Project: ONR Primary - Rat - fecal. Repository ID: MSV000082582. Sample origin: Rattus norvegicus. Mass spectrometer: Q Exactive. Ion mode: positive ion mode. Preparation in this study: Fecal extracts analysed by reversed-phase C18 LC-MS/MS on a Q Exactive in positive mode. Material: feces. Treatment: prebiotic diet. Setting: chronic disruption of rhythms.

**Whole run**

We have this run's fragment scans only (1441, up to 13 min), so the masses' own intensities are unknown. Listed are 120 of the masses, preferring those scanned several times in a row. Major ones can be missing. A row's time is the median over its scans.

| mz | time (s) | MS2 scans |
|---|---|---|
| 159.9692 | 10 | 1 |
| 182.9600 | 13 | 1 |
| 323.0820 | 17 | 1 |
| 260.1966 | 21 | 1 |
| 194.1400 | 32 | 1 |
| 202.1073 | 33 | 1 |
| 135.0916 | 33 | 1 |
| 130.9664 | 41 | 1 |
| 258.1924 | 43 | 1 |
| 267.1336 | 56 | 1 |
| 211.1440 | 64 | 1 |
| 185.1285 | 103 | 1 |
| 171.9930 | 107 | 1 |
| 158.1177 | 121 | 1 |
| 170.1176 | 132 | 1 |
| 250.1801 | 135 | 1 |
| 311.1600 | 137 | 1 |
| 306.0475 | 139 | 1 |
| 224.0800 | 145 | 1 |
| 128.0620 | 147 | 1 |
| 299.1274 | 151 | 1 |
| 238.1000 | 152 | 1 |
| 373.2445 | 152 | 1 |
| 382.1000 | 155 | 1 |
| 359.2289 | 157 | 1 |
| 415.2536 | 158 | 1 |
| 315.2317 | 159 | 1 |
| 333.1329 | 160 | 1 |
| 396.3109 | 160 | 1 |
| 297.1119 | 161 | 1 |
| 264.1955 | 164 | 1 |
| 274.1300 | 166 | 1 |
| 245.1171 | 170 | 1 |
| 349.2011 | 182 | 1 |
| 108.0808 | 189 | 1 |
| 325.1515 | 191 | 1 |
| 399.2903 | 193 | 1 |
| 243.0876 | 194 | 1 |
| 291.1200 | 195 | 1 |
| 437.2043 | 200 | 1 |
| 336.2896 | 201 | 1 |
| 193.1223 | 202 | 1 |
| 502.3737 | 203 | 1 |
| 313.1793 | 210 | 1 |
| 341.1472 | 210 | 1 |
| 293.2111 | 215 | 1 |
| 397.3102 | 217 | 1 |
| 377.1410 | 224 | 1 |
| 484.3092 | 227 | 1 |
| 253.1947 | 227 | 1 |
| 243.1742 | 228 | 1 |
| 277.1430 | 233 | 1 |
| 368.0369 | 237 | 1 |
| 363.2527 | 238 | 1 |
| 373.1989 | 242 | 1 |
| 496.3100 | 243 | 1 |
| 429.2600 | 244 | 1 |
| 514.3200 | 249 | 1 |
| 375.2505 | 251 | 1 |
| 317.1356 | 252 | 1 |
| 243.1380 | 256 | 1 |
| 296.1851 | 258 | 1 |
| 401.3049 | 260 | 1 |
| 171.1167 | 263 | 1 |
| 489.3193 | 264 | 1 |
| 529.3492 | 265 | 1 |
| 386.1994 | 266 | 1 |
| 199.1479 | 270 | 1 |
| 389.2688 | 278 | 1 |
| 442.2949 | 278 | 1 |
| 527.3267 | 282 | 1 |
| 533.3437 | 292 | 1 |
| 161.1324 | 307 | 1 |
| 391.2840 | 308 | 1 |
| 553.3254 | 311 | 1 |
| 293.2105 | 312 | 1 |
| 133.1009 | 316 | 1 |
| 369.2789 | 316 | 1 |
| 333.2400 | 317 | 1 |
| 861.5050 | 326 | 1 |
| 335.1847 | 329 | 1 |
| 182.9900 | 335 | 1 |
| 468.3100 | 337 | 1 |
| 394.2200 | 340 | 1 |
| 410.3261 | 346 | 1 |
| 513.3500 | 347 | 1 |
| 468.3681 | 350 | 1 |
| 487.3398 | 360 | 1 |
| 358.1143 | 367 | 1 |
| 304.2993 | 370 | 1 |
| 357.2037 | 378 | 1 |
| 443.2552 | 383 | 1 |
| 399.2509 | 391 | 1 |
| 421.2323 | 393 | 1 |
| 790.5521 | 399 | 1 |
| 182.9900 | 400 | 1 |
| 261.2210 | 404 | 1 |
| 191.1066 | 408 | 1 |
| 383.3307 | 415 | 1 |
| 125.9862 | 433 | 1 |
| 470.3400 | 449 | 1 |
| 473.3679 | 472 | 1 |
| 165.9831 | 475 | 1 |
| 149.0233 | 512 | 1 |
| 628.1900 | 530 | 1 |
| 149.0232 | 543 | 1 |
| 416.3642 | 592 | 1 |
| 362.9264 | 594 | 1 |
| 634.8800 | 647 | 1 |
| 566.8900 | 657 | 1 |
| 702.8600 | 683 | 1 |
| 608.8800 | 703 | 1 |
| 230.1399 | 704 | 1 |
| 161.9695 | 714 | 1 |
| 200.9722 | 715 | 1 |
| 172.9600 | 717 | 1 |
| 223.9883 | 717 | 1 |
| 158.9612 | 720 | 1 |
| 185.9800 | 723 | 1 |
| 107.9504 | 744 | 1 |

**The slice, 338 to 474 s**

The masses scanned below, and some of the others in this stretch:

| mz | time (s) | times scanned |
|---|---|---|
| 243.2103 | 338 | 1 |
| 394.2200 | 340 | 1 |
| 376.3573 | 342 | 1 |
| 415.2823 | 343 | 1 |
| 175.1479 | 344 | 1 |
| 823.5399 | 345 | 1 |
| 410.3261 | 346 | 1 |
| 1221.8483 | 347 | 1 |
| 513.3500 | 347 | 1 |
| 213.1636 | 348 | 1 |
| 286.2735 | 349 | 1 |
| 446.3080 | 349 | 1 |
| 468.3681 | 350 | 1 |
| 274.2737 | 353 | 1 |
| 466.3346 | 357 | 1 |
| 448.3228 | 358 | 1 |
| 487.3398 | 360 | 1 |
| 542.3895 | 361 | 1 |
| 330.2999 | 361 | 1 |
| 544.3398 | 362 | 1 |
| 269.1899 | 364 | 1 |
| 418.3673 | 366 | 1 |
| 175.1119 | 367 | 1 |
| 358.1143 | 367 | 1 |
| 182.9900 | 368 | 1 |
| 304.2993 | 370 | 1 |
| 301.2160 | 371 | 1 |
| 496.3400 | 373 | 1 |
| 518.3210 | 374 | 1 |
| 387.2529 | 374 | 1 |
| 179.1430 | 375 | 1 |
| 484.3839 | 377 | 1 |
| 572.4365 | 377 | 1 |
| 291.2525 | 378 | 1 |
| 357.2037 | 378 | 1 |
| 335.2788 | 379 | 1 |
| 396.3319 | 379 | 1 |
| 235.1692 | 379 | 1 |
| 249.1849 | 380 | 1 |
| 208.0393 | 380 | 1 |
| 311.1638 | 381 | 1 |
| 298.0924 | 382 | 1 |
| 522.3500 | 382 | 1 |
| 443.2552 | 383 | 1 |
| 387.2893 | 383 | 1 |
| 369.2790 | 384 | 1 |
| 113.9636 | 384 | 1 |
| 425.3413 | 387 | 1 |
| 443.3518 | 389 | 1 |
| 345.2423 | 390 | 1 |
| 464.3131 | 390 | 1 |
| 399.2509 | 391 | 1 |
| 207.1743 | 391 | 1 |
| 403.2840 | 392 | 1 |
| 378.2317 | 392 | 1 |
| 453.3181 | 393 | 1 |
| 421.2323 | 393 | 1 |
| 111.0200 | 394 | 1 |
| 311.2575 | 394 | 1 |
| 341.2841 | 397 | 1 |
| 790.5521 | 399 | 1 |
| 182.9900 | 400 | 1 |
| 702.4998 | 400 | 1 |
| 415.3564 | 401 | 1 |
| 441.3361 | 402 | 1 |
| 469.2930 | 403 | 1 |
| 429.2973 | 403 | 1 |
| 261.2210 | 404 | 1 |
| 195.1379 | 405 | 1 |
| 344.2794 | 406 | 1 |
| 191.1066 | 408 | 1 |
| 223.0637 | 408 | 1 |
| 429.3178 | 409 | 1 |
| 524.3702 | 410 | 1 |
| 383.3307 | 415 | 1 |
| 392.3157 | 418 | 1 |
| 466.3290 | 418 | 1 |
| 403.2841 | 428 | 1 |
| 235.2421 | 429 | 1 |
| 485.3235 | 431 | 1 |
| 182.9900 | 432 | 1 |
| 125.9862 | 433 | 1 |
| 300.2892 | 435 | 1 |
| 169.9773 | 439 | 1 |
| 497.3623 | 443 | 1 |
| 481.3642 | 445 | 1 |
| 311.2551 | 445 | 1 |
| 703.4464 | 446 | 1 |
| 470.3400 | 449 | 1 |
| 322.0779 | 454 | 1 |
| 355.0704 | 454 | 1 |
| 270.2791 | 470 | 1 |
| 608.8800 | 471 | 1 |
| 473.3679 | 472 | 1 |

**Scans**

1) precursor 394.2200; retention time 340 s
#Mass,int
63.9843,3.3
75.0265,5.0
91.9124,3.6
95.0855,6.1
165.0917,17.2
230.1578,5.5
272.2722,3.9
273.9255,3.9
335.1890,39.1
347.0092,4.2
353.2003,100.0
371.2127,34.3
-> Low-mass fragments fit 165.0917 C10H13O2+, 95.0855 C7H11+. No formula scored well. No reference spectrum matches.

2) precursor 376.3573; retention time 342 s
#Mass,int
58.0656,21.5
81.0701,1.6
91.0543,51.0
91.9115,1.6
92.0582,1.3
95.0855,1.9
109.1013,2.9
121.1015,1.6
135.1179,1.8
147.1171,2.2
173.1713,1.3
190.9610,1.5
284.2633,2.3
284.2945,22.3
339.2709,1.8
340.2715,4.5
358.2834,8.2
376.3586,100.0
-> Likely formula C25H46NO ([M]+, ion C25H46NO+).
Structure candidates for C25H46NO [M]+, most likely first:
C[N+](C)(CCCCCCCCCCCCCCCCO)Cc1ccccc1 (in silico), p=0.18
something else, p=0.82
Assigned peaks:
58.0656 C3H8N+
91.0543 C7H7+
109.1013 C8H13+
147.1171 C11H15+
284.2945 C18H38NO+ loss of C7H8
376.3586 C25H46NO+ precursor

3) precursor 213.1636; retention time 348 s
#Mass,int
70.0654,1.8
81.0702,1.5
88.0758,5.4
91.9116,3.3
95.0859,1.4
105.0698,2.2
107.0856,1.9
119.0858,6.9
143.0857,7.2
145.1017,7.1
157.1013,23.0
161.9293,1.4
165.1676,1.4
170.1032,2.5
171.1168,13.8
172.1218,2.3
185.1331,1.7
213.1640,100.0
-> Composition C16H21+; not identified further.
Structure candidates for C16H22O [M+H-H2O]+, most likely first:
1,4a-dimethyl-2,3,4,9,10,10a-hexahydrophenanthren-1-ol, CC1(O)CCCC2(C)c3ccccc3CCC12, p=0.13
1,1,4a-trimethyl-3,4,9,9a-tetrahydro-2H-fluoren-9-ol, CC1(C)CCCC2(C)c3ccccc3C(O)C12, p=0.07
2,4a-dimethyl-1,3,4,9,10,10a-hexahydrophenanthren-2-ol, CC1(O)CCC2(C)c3ccccc3CCC2C1, p=0.05
something else, p=0.75
Assigned peaks:
81.0702 C6H9+
95.0859 C7H11+
105.0698 C8H9+
107.0856 C8H11+
119.0858 C9H11+ loss of C7H10
143.0857 C11H11+ loss of C5H10
145.1017 C11H13+ loss of C5H8
157.1013 C12H13+ loss of C4H8
171.1168 C13H15+ loss of C3H6
185.1331 C14H17+ loss of C2H4
213.1640 C16H21+ precursor

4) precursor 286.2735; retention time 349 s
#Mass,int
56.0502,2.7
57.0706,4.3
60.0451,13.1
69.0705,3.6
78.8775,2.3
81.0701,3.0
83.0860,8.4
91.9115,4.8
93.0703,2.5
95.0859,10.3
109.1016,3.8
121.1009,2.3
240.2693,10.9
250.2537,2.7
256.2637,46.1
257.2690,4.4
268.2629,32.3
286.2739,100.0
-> Likely formula C17H35NO2 ([M+H]+, ion C17H36NO2+).
Structure candidates for C17H35NO2 [M+H]+, most likely first:
3-dehydro-15-methylhexadecasphinganine, CC(C)CCCCCCCCCCCC(=O)C(N)CO, p=0.14
2-amino-1-hydroxyheptadecan-3-one, CCCCCCCCCCCCCCC(=O)C(N)CO, p=0.04
something else, p=0.82
Assigned peaks:
56.0502 C3H6N+
57.0706 C4H9+
60.0451 C2H6NO+
69.0705 C5H9+
81.0701 C6H9+
83.0860 C6H11+
93.0703 C7H9+
95.0859 C7H11+
109.1016 C8H13+
121.1009 C9H13+
240.2693 C16H34N+ loss of CH2O2
250.2537 C17H32N+ loss of 2 H2O
256.2637 C16H34NO+ loss of CH2O
268.2629 C17H34NO+ loss of H2O
286.2739 C17H36NO2+ precursor

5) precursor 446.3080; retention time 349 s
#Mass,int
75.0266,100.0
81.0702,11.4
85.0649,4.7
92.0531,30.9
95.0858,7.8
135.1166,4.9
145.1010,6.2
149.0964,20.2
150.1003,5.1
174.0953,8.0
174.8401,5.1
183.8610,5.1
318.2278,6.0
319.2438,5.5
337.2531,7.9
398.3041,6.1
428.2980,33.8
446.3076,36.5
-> Tentative composition C27H44NO2S+.
Structure candidates for C27H45NO3S [M+H-H2O]+, most likely first:
CSCCNC(=O)CCC(C)C1CCC2C3C(O)CC4CC(=O)CCC4(C)C3CCC12C (in silico), p=0.13
something else, p=0.87
Assigned peaks:
75.0266 C3H7S+
81.0702 C6H9+
85.0649 C5H9O+
92.0531 C3H10NS+
95.0858 C7H11+
135.1166 C10H15+
145.1010 C11H13+
149.0964 C10H13O+
174.0953 C8H16NOS+
319.2438 C24H31+
337.2531 C24H33O+
398.3041 C26H40NO2+ loss of CH4S
428.2980 C27H42NOS+ loss of H2O
446.3076 C27H44NO2S+ precursor

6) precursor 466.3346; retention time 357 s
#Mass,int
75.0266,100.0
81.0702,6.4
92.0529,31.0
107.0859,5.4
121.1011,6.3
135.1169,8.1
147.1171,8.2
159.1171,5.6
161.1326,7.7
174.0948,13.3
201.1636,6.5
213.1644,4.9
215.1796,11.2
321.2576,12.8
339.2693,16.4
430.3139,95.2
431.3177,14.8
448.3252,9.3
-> [M+H]+ of C27H47NO3S; a weak lead is CSCCNC(=O)CCC(C)C1CCC2C3CCC4CC(O)CCC4(C)C3CC(O)C12C or something close to it. Class: Steroids and steroid derivatives.
Structure candidates for C27H47NO3S [M+H]+, most likely first:
CSCCNC(=O)CCC(C)C1CCC2C3CCC4CC(O)CCC4(C)C3CC(O)C12C, p=0.30
CSCCNC(=O)CCC(C)C1CCC2C3C(O)CC4CC(O)CCC4(C)C3CCC12C, p=0.19
something else, p=0.51
Assigned peaks:
75.0266 C3H7S+
81.0702 C6H9+
92.0529 C3H10NS+
107.0859 C8H11+
121.1011 C9H13+
135.1169 C10H15+
147.1171 C11H15+
159.1171 C12H15+
161.1326 C12H17+
174.0948 C8H16NOS+
201.1636 C15H21+
213.1644 C16H21+
215.1796 C16H23+
321.2576 C24H33+
339.2693 C24H35O+
430.3139 C27H44NOS+ loss of 2 H2O
448.3252 C27H46NO2S+ loss of H2O

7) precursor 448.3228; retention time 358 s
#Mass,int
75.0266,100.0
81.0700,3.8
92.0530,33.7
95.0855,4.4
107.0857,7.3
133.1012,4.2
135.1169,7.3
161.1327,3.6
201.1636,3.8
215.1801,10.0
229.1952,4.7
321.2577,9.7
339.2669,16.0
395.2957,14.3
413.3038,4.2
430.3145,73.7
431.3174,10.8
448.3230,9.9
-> Appears at about the same time as scan 6, and the two masses fit one molecule, C27H47NO3S, as [M+H]+ there and [M+H-H2O]+ here. That would make the ion C27H46NO2S+.
Assigned peaks:
75.0266 C3H7S+
92.0530 C3H10NS+
95.0855 C7H11+
107.0857 C8H11+
133.1012 C10H13+
135.1169 C10H15+
215.1801 C16H23+
229.1952 C17H25+
321.2577 C24H33+
430.3145 C27H44NOS+ loss of H2O
448.3230 C27H46NO2S+ precursor

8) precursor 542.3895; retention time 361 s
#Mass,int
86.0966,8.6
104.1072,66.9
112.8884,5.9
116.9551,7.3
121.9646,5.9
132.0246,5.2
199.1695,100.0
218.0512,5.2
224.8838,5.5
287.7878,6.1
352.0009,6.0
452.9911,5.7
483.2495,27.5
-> Composition C26H56NO10+; not identified further. A better scan would help confirm this.
Assigned peaks:
199.1695 C12H23O2+
218.0512 C4H12NO9+

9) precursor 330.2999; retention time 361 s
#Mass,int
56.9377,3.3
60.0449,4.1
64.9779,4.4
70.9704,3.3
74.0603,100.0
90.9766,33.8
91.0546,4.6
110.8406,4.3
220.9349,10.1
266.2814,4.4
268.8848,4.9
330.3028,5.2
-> Composition C19H40NO3+; not identified further.
Structure candidates for C19H39NO3 [M+H]+, most likely first:
CCCCCCCCCCCCCCCNC(C(=O)O)C(C)O, p=0.11
something else, p=0.89
Assigned peaks:
60.0449 C2H6NO+
74.0603 C3H8NO+
91.0546 C7H7+
330.3028 C19H40NO3+ precursor

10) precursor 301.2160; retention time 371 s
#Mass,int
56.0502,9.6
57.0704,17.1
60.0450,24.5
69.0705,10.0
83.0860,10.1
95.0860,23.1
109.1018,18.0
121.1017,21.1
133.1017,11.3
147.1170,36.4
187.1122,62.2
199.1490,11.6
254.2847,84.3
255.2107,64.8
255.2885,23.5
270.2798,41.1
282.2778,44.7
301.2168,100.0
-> Composition C20H29O2+; not identified further.
Assigned peaks:
57.0704 C4H9+
69.0705 C5H9+
83.0860 C6H11+
95.0860 C7H11+
109.1018 C8H13+
121.1017 C9H13+
133.1017 C10H13+
147.1170 C11H15+
187.1122 C13H15O+
199.1490 C15H19+
255.2107 C19H27+ loss of CH2O2
301.2168 C20H29O2+ precursor

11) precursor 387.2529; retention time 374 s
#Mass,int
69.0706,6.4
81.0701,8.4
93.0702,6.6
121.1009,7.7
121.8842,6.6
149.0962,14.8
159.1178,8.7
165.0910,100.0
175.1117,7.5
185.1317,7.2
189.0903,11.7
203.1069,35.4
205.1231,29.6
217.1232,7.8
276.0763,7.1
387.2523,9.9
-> Likely formula C24H34O4 ([M+H]+, ion C24H35O4+).
Structure candidates for C24H34O4 [M+H]+, most likely first:
9'-Carboxy-alpha-tocotrienol, CC(=CCCC1(C)CCc2c(C)c(O)c(C)c(C)c2O1)CCC=C(C)C(=O)O, p=0.49
CC(=CCCC1(C)CCc2cc(O)cc(C)c2O1)CCC=C(C)CCC(=O)O, p=0.07
something else, p=0.44
Assigned peaks:
69.0706 C5H9+
81.0701 C6H9+
93.0702 C7H9+
121.1009 C9H13+
149.0962 C10H13O+
159.1178 C12H15+
165.0910 C10H13O2+
175.1117 C12H15O+
189.0903 C12H13O2+
203.1069 C13H15O2+
205.1231 C13H17O2+
217.1232 C14H17O2+
387.2523 C24H35O4+ precursor

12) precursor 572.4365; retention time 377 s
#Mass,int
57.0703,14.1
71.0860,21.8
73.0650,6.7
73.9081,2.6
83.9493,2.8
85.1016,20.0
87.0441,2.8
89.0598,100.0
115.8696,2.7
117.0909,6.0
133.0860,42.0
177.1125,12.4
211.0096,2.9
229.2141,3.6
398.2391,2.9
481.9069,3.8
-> [M+NH4]+ of C28H58O10; a weak lead is CCCCCCCCCCOCCOCCOCCOCCOCCOCCOCCOCCOCCO or something close to it.
Assigned peaks:
57.0703 C4H9+
71.0860 C5H11+
73.0650 C4H9O+
85.1016 C6H13+
89.0598 C4H9O2+
117.0909 C6H13O2+
133.0860 C6H13O3+
177.1125 C8H17O4+

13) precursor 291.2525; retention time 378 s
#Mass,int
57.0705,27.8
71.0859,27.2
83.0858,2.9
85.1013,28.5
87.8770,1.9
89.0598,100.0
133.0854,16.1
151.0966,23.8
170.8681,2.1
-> Likely 2-[2-(2-decoxyethoxy)ethoxy]ethanol, CCCCCCCCCCOCCOCCOCCO or a close isomer (C16H34O4, [M+H]+). Class: Organooxygen compounds.
Assigned peaks:
57.0705 C4H9+
71.0859 C5H11+
85.1013 C6H13+
151.0966 C6H15O4+

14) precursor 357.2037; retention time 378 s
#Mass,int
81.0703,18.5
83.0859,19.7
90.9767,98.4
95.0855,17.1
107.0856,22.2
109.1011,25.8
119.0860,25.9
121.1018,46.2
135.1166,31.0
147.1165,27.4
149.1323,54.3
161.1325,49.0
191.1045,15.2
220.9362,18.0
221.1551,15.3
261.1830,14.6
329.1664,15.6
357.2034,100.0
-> Likely formula C20H30O4 ([M+Na]+, ion C20H30NaO4+). A better scan would help confirm this.
Assigned peaks:
81.0703 C6H9+
83.0859 C6H11+
95.0855 C7H11+
107.0856 C8H11+
109.1011 C8H13+
119.0860 C9H11+
121.1018 C9H13+
135.1166 C10H15+
147.1165 C11H15+
149.1323 C11H17+
161.1325 C12H17+
191.1045 C10H16NaO2+
261.1830 C15H26NaO2+ loss of C5H4O2
357.2034 C20H30NaO4+ precursor

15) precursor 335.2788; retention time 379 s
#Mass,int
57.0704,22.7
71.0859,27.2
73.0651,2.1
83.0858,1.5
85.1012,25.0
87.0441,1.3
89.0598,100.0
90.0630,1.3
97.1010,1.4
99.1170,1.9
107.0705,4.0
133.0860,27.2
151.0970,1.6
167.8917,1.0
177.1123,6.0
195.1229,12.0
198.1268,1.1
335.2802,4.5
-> [M+H]+ of C18H38O5; a weak lead is 2-[2-[2-(2-decoxyethoxy)ethoxy]ethoxy]ethanol, CCCCCCCCCCOCCOCCOCCOCCO or something close to it.
Assigned peaks:
57.0704 C4H9+
71.0859 C5H11+
85.1012 C6H13+
107.0705 C4H11O3+
195.1229 C8H19O5+
335.2802 C18H39O5+ precursor

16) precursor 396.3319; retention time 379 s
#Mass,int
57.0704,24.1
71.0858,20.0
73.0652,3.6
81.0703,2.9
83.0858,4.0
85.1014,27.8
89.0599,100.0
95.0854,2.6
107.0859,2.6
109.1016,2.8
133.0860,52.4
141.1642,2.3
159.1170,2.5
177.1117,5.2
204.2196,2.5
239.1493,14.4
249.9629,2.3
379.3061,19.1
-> [M+NH4]+ of C20H42O6; a weak lead is 2-[2-[2-[2-(2-decoxyethoxy)ethoxy]ethoxy]ethoxy]ethanol, CCCCCCCCCCOCCOCCOCCOCCOCCO or something close to it.
Assigned peaks:
57.0704 C4H9+
71.0858 C5H11+
83.0858 C6H11+
85.1014 C6H13+
89.0599 C4H9O2+
133.0860 C6H13O3+
177.1117 C8H17O4+
239.1493 C10H23O6+
379.3061 C20H43O6+ loss of NH3

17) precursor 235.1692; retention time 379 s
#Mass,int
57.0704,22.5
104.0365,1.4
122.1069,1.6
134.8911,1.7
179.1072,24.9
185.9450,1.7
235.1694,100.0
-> Tentatively 3,5-Ditert-butyl-4-hydroxybenzaldehyde, CC(C)(C)c1cc(C=O)cc(C(C)(C)C)c1O (C15H22O2, [M+H]+).
Structure candidates for C15H22O2 [M+H]+, most likely first:
3,5-Ditert-butyl-4-hydroxybenzaldehyde, CC(C)(C)c1cc(C=O)cc(C(C)(C)C)c1O, p=0.56
3,5-Di-tert-butylsalicylaldehyde, CC(C)(C)c1cc(C=O)c(O)c(C(C)(C)C)c1, p=0.09
something else, p=0.35
Assigned peaks:
57.0704 C4H9+
179.1072 C11H15O2+ loss of C4H8
235.1694 C15H23O2+ precursor

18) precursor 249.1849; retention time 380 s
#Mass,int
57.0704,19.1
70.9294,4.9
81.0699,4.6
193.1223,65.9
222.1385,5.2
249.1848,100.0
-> Likely formula C16H24O2 ([M+H]+, ion C16H25O2+).
Structure candidates for C16H24O2 [M+H]+, most likely first:
3',5'-Bis(tert-butyl)-4'-hydroxyacetophenone, CC(=O)c1cc(C(C)(C)C)c(O)c(C(C)(C)C)c1, p=0.49
4-tert-butyl-3-methoxy-2-(3-methylbut-2-enyl)phenol, COc1c(C(C)(C)C)ccc(O)c1CC=C(C)C, p=0.09
3-tert-butyl-2-hydroxy-5-pentylbenzaldehyde, CCCCCc1cc(C=O)c(O)c(C(C)(C)C)c1, p=0.08
something else, p=0.34
Assigned peaks:
57.0704 C4H9+
81.0699 C6H9+
193.1223 C12H17O2+ loss of C4H8
249.1848 C16H25O2+ precursor

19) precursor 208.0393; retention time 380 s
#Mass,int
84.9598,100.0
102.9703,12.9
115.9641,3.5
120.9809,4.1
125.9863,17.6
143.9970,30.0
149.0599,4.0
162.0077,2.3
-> Probably not a sample metabolite as such: calcium adduct ion, CaC7H10N3O2+.

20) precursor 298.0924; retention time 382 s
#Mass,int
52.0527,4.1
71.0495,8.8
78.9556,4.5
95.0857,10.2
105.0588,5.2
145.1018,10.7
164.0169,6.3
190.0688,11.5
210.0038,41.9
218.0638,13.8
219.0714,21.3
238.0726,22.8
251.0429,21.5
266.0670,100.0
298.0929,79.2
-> Likely formula C14H19NO2S2 ([M+H]+, ion C14H20NO2S2+).
Assigned peaks:
71.0495 C4H7O+
95.0857 C7H11+
145.1018 C11H13+
164.0169 C8H6NOS+
190.0688 C11H12NS+
210.0038 C9H8NOS2+ loss of C5H12O
218.0638 C12H12NOS+
219.0714 C12H13NOS+•
238.0726 C12H16NS2+ loss of C2H4O2
251.0429 C12H13NOS2+•
266.0670 C13H16NOS2+ loss of CH4O
298.0929 C14H20NO2S2+ precursor

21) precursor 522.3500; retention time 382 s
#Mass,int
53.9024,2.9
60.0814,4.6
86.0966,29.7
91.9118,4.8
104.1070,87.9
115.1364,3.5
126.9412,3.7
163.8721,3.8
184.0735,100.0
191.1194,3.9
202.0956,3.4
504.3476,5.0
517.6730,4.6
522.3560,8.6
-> Low-mass fragments fit 104.1070 C5H14NO+, 86.0966 C5H12N+. No formula scored well. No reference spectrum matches.

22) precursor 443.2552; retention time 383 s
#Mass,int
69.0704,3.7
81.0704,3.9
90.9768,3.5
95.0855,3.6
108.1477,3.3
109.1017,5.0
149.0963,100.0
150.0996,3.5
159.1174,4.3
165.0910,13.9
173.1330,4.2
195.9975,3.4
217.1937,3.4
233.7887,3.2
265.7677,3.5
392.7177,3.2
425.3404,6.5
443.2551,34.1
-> [M+K]+ of C25H40O4; a weak lead is methyl (3alpha)-3-hydroxy-12-oxocholan-24-oate, COC(=O)CCC(C)C1CCC2C3CCC4CC(O)CCC4(C)C3CC(=O)C12C or something close to it. Another ion of the same compound would help confirm this.
Assigned peaks:
109.1017 C8H13+
149.0963 C10H13O+
159.1174 C12H15+
165.0910 C10H13O2+
173.1330 C13H17+
443.2551 C25H40KO4+ precursor

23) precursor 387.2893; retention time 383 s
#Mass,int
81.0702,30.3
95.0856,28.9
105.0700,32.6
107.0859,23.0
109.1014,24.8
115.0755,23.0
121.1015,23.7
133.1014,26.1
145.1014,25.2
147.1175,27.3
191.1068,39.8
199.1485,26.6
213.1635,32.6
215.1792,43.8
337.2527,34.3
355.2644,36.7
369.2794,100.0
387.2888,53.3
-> [M+H-2H2O]+ of C25H42O5; a weak lead is Cholic Acid, Methyl Ester, COC(=O)CCC(C)C1CCC2C3C(O)CC4CC(O)CCC4(C)C3CC(O)C12C or something close to it.
Assigned peaks:
81.0702 C6H9+
95.0856 C7H11+
105.0700 C8H9+
107.0859 C8H11+
109.1014 C8H13+
115.0755 C6H11O2+
121.1015 C9H13+
133.1014 C10H13+
145.1014 C11H13+
147.1175 C11H15+
191.1068 C12H15O2+
199.1485 C15H19+
213.1635 C16H21+
215.1792 C16H23+
337.2527 C24H33O+
355.2644 C24H35O2+ loss of CH4O
369.2794 C25H37O2+ loss of H2O
387.2888 C25H39O3+ precursor

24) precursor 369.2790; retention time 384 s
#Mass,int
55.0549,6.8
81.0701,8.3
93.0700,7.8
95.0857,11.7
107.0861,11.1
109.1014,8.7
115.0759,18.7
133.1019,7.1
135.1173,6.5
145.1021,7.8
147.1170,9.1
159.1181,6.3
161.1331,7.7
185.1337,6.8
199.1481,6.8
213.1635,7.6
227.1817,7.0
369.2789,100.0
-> Likely formula C25H40O4 ([M+H-2H2O]+, ion C25H37O2+). Class: Steroids and steroid derivatives.
Assigned peaks:
55.0549 C4H7+
81.0701 C6H9+
93.0700 C7H9+
95.0857 C7H11+
107.0861 C8H11+
109.1014 C8H13+
115.0759 C6H11O2+
133.1019 C10H13+
135.1173 C10H15+
145.1021 C11H13+
147.1170 C11H15+
161.1331 C12H17+
185.1337 C14H17+
199.1481 C15H19+
213.1635 C16H21+
369.2789 C25H37O2+ precursor

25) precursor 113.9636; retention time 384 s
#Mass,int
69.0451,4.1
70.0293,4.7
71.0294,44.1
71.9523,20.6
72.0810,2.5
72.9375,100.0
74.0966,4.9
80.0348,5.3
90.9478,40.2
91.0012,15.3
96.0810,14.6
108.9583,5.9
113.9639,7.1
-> Probably not a sample metabolite as such: iron adduct ion, FeC2H4NO+.

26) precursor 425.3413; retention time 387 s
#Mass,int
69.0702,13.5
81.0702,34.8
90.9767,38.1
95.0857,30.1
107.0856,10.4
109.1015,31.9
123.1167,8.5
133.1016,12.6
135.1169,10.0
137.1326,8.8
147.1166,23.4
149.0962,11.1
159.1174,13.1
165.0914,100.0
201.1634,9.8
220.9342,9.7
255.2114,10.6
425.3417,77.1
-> Likely formula C29H44O2 ([M+H]+, ion C29H45O2+).
Structure candidates for C29H44O2 [M+H]+, most likely first:
alpha-Tocotrienol, CC(C)=CCCC(C)=CCCC(C)=CCCC1(C)CCc2c(C)c(O)c(C)c(C)c2O1, p=0.48
C=C(CCC=C(C)CCC=C(C)CCC=C(C)C)CCc1c(C)c(O)c(C)c(C)c1O, p=0.11
C=CC(=C(C)CCC=C(C)CCCC(C)C)C1(C)CCc2c(C)c(O)c(C)c(C)c2O1, p=0.05
something else, p=0.36
Assigned peaks:
69.0702 C5H9+
81.0702 C6H9+
95.0857 C7H11+
107.0856 C8H11+
109.1015 C8H13+
123.1167 C9H15+
133.1016 C10H13+
135.1169 C10H15+
137.1326 C10H17+
147.1166 C11H15+
149.0962 C10H13O+
159.1174 C12H15+
165.0914 C10H13O2+
201.1634 C15H21+
255.2114 C19H27+
425.3417 C29H45O2+ precursor

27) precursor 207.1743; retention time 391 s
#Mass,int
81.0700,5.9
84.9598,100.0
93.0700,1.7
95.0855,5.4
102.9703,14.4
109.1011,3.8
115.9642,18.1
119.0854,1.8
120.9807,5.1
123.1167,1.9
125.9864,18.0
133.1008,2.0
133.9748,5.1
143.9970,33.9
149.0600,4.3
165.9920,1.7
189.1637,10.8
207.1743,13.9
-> Tentative composition C14H23O+. A better scan would help confirm this. Some main peaks are unassigned, so the spectrum may be mixed.

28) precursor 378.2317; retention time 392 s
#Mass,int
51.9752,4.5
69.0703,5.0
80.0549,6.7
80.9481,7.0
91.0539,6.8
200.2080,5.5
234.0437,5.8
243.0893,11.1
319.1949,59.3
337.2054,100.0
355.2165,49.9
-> Low-mass fragments fit 91.0539 C7H7+, 69.0703 C5H9+. No formula scored well. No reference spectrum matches.

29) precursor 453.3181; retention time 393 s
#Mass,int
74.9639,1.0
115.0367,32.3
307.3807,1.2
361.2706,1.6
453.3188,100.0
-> Tentative composition C24H46NaO6+.
Structure candidates for C24H46O6 [M+Na]+, most likely first:
Sorbitan stearate, CCCCCCCCCCCCCCCCCC(=O)OCC(O)C1OCC(O)C1O, p=0.34
something else, p=0.66
Assigned peaks:
115.0367 C3H8NaO3+
361.2706 C21H38NaO3+ loss of C3H8O3
453.3188 C24H46NaO6+ precursor

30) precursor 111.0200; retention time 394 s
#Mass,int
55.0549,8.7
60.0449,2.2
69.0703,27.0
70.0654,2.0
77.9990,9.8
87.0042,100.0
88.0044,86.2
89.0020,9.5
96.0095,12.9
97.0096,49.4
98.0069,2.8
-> No formula scored well. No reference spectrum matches.

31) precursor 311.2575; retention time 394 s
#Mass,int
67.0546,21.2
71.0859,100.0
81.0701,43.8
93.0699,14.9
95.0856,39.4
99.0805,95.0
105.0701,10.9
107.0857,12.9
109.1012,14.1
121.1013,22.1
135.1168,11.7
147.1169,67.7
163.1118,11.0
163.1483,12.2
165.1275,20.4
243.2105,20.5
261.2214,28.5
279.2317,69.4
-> A weak lead: FA 18:2;O methyl ester, C19H34O3, [M+H]+.
Assigned peaks:
67.0546 C5H7+
71.0859 C5H11+
81.0701 C6H9+
93.0699 C7H9+
95.0856 C7H11+
99.0805 C6H11O+
105.0701 C8H9+
107.0857 C8H11+
109.1012 C8H13+
121.1013 C9H13+
135.1168 C10H15+
147.1169 C11H15+
163.1118 C11H15O+
163.1483 C12H19+
165.1275 C11H17O+
243.2105 C18H27+
261.2214 C18H29O+
279.2317 C18H31O2+ loss of CH4O

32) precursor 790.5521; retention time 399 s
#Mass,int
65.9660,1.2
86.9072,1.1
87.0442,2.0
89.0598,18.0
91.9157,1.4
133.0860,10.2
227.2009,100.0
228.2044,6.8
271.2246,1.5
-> Likely CCCCCCCCCCCC(=O)OCCOCCOCCOCCOCCOCCOCCOCCOCCOCCOCCOCCOCCO or a close isomer (C38H76O15, [M+NH4]+).
Assigned peaks:
89.0598 C4H9O2+
133.0860 C6H13O3+
227.2009 C14H27O2+

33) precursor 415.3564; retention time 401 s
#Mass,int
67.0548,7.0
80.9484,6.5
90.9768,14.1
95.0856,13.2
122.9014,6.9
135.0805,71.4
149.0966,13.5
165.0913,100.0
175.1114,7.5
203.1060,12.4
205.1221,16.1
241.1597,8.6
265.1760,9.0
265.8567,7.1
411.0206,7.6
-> Candidate ion formulas, none certain: C28H47O2+, score 0.90. Under C28H47O2+: fragment formulas: 205.1221 C13H17O2+, 203.1060 C13H15O2+, 175.1114 C12H15O+, 165.0913 C10H13O2+, 149.0966 C10H13O+, 135.0805 C9H11O+, 95.0856 C7H11+, 67.0548 C5H7+. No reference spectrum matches.

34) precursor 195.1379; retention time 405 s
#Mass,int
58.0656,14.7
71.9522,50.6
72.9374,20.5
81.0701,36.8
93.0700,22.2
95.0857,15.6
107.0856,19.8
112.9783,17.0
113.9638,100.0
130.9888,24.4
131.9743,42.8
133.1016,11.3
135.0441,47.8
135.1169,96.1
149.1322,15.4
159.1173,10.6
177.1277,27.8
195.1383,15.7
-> Likely formula C12H18O2 ([M+H]+, ion C12H19O2+).

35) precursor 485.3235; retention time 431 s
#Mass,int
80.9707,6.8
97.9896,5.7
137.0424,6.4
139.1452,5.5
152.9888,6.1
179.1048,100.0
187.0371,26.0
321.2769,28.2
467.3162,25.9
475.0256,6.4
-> Tentative composition C28H46NaO5+.
Assigned peaks:
179.1048 C9H16NaO2+
187.0371 C9H8NaO3+
321.2769 C19H38NaO2+

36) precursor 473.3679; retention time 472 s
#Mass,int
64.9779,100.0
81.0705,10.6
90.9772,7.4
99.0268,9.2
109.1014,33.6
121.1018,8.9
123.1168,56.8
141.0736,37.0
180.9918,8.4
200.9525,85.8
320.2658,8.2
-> Low-mass fragments fit 123.1168 C9H15+, 121.1018 C9H13+, 109.1014 C8H13+, 81.0705 C6H9+. No formula scored well. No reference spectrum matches.

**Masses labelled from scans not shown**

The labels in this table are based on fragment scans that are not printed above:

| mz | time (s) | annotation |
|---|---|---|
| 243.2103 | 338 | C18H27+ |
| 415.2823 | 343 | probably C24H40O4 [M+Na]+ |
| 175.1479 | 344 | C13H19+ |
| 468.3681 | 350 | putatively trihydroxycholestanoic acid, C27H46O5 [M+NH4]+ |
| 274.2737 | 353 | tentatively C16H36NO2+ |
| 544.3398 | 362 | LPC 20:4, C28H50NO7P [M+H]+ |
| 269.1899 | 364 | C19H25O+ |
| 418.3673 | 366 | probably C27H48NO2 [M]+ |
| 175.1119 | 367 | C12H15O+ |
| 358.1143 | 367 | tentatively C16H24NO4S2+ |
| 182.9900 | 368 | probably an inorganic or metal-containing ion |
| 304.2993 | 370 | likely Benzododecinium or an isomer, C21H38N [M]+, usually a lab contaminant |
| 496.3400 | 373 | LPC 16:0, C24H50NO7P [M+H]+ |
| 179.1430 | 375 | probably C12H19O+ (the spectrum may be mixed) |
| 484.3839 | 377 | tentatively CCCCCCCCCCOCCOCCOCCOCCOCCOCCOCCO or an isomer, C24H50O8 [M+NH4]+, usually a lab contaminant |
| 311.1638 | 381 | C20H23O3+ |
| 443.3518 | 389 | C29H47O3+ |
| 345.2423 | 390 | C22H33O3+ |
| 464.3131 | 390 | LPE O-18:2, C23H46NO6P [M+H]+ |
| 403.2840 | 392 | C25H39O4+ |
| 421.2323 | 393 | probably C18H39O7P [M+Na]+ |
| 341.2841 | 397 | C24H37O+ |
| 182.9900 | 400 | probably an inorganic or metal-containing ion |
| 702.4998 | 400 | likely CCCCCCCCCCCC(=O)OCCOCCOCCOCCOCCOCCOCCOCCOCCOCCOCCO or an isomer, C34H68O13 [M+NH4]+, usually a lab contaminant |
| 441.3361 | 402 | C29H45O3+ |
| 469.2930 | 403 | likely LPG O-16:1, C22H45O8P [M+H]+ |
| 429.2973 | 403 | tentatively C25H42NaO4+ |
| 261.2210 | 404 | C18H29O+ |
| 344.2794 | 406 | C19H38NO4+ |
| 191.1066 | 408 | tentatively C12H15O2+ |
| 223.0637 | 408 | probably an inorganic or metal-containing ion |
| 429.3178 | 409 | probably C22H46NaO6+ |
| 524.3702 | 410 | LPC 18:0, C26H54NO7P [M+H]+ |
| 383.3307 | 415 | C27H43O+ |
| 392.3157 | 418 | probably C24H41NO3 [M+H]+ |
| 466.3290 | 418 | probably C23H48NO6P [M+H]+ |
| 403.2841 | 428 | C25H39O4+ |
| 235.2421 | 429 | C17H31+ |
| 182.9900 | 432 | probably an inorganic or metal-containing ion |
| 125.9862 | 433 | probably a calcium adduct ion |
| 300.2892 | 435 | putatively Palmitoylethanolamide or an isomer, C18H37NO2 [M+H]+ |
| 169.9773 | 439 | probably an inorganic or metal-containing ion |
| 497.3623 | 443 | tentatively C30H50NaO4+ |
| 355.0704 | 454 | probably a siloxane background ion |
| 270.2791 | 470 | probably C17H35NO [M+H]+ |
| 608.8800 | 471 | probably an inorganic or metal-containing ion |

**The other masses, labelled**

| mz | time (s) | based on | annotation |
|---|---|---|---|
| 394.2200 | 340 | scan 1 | unknown |
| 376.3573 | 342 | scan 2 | probably C25H46NO [M]+ |
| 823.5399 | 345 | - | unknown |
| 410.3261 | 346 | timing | probably [M+NH4]+ of the molecule that gives 415.2823 (C24H40O4) |
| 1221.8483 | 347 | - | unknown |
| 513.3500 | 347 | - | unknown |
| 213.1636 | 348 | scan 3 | C16H21+ |
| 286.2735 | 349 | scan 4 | probably C17H35NO2 [M+H]+ |
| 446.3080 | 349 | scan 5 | tentatively C27H44NO2S+ |
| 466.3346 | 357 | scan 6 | tentatively CSCCNC(=O)CCC(C)C1CCC2C3CCC4CC(O)CCC4(C)C3CC(O)C12C or an isomer, C27H47NO3S [M+H]+ |
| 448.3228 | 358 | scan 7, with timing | probably [M+H-H2O]+ of the molecule that gives 466.3346 (C27H47NO3S) |
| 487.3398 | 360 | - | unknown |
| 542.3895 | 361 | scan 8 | probably C26H56NO10+ |
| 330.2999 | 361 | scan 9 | C19H40NO3+ |
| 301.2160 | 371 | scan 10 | C20H29O2+ |
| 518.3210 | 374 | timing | probably [M+Na]+ of the molecule that gives 496.3400 (LPC 16:0) |
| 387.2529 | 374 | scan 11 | probably C24H34O4 [M+H]+ |
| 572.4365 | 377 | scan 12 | tentatively CCCCCCCCCCOCCOCCOCCOCCOCCOCCOCCOCCOCCO or an isomer, C28H58O10 [M+NH4]+, usually a lab contaminant |
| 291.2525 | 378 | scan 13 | likely 2-[2-(2-decoxyethoxy)ethoxy]ethanol or an isomer, C16H34O4 [M+H]+, usually a lab contaminant |
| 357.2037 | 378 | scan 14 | probably C20H30O4 [M+Na]+ |
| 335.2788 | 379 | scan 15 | tentatively 2-[2-[2-(2-decoxyethoxy)ethoxy]ethoxy]ethanol or an isomer, C18H38O5 [M+H]+, usually a lab contaminant |
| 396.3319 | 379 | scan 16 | tentatively 2-[2-[2-[2-(2-decoxyethoxy)ethoxy]ethoxy]ethoxy]ethanol or an isomer, C20H42O6 [M+NH4]+, usually a lab contaminant |
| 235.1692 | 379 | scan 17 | tentatively 3,5-Ditert-butyl-4-hydroxybenzaldehyde, C15H22O2 [M+H]+, usually a lab contaminant |
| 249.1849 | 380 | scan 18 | probably C16H24O2 [M+H]+ |
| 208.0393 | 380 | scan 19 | probably a calcium adduct ion |
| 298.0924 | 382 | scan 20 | probably C14H19NO2S2 [M+H]+ |
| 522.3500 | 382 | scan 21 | unknown |
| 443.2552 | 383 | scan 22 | tentatively methyl (3alpha)-3-hydroxy-12-oxocholan-24-oate or an isomer, C25H40O4 [M+K]+ |
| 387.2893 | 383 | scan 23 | tentatively Cholic Acid, Methyl Ester or an isomer, C25H42O5 [M+H-2H2O]+ |
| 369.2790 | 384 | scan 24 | probably C25H40O4 [M+H-2H2O]+ |
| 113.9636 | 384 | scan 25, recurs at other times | probably an iron adduct ion (perhaps background, or a peak's tail) |
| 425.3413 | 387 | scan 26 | probably C29H44O2 [M+H]+ |
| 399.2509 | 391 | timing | probably [M+H]+ of the molecule that gives 421.2323 (C18H39O7P) |
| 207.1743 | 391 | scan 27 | tentatively C14H23O+ (the spectrum may be mixed) |
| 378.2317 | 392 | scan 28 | unknown |
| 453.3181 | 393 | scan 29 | tentatively C24H46NaO6+ |
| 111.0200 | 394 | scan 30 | unknown |
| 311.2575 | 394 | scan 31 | tentatively FA 18:2;O methyl ester, C19H34O3 [M+H]+ |
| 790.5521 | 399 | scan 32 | likely CCCCCCCCCCCC(=O)OCCOCCOCCOCCOCCOCCOCCOCCOCCOCCOCCOCCOCCO or an isomer, C38H76O15 [M+NH4]+, usually a lab contaminant |
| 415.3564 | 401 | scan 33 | unknown |
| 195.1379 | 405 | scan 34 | probably C12H18O2 [M+H]+ |
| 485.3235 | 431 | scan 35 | tentatively C28H46NaO5+ |
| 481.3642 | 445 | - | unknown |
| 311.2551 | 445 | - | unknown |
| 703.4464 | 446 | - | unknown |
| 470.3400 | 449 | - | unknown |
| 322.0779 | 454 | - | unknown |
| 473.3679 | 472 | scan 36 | unknown |

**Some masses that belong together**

- At 343 s, 2 masses probably come from one molecule, C24H40O4: 415.2823 [M+Na]+ and 410.3261 [M+NH4]+.
- At 357 s, 2 masses probably come from one molecule, tentatively CSCCNC(=O)CCC(C)C1CCC2C3CCC4CC(O)CCC4(C)C3CC(O)C12C or an isomer (C27H47NO3S): 466.3346 [M+H]+ and 448.3228 [M+H-H2O]+.
- At 373 s, 2 masses probably come from one molecule, LPC 16:0 (C24H50NO7P): 496.3400 [M+H]+ and 518.3210 [M+Na]+.
- At 393 s, 2 masses probably come from one molecule, C18H39O7P: 421.2323 [M+Na]+ and 399.2509 [M+H]+.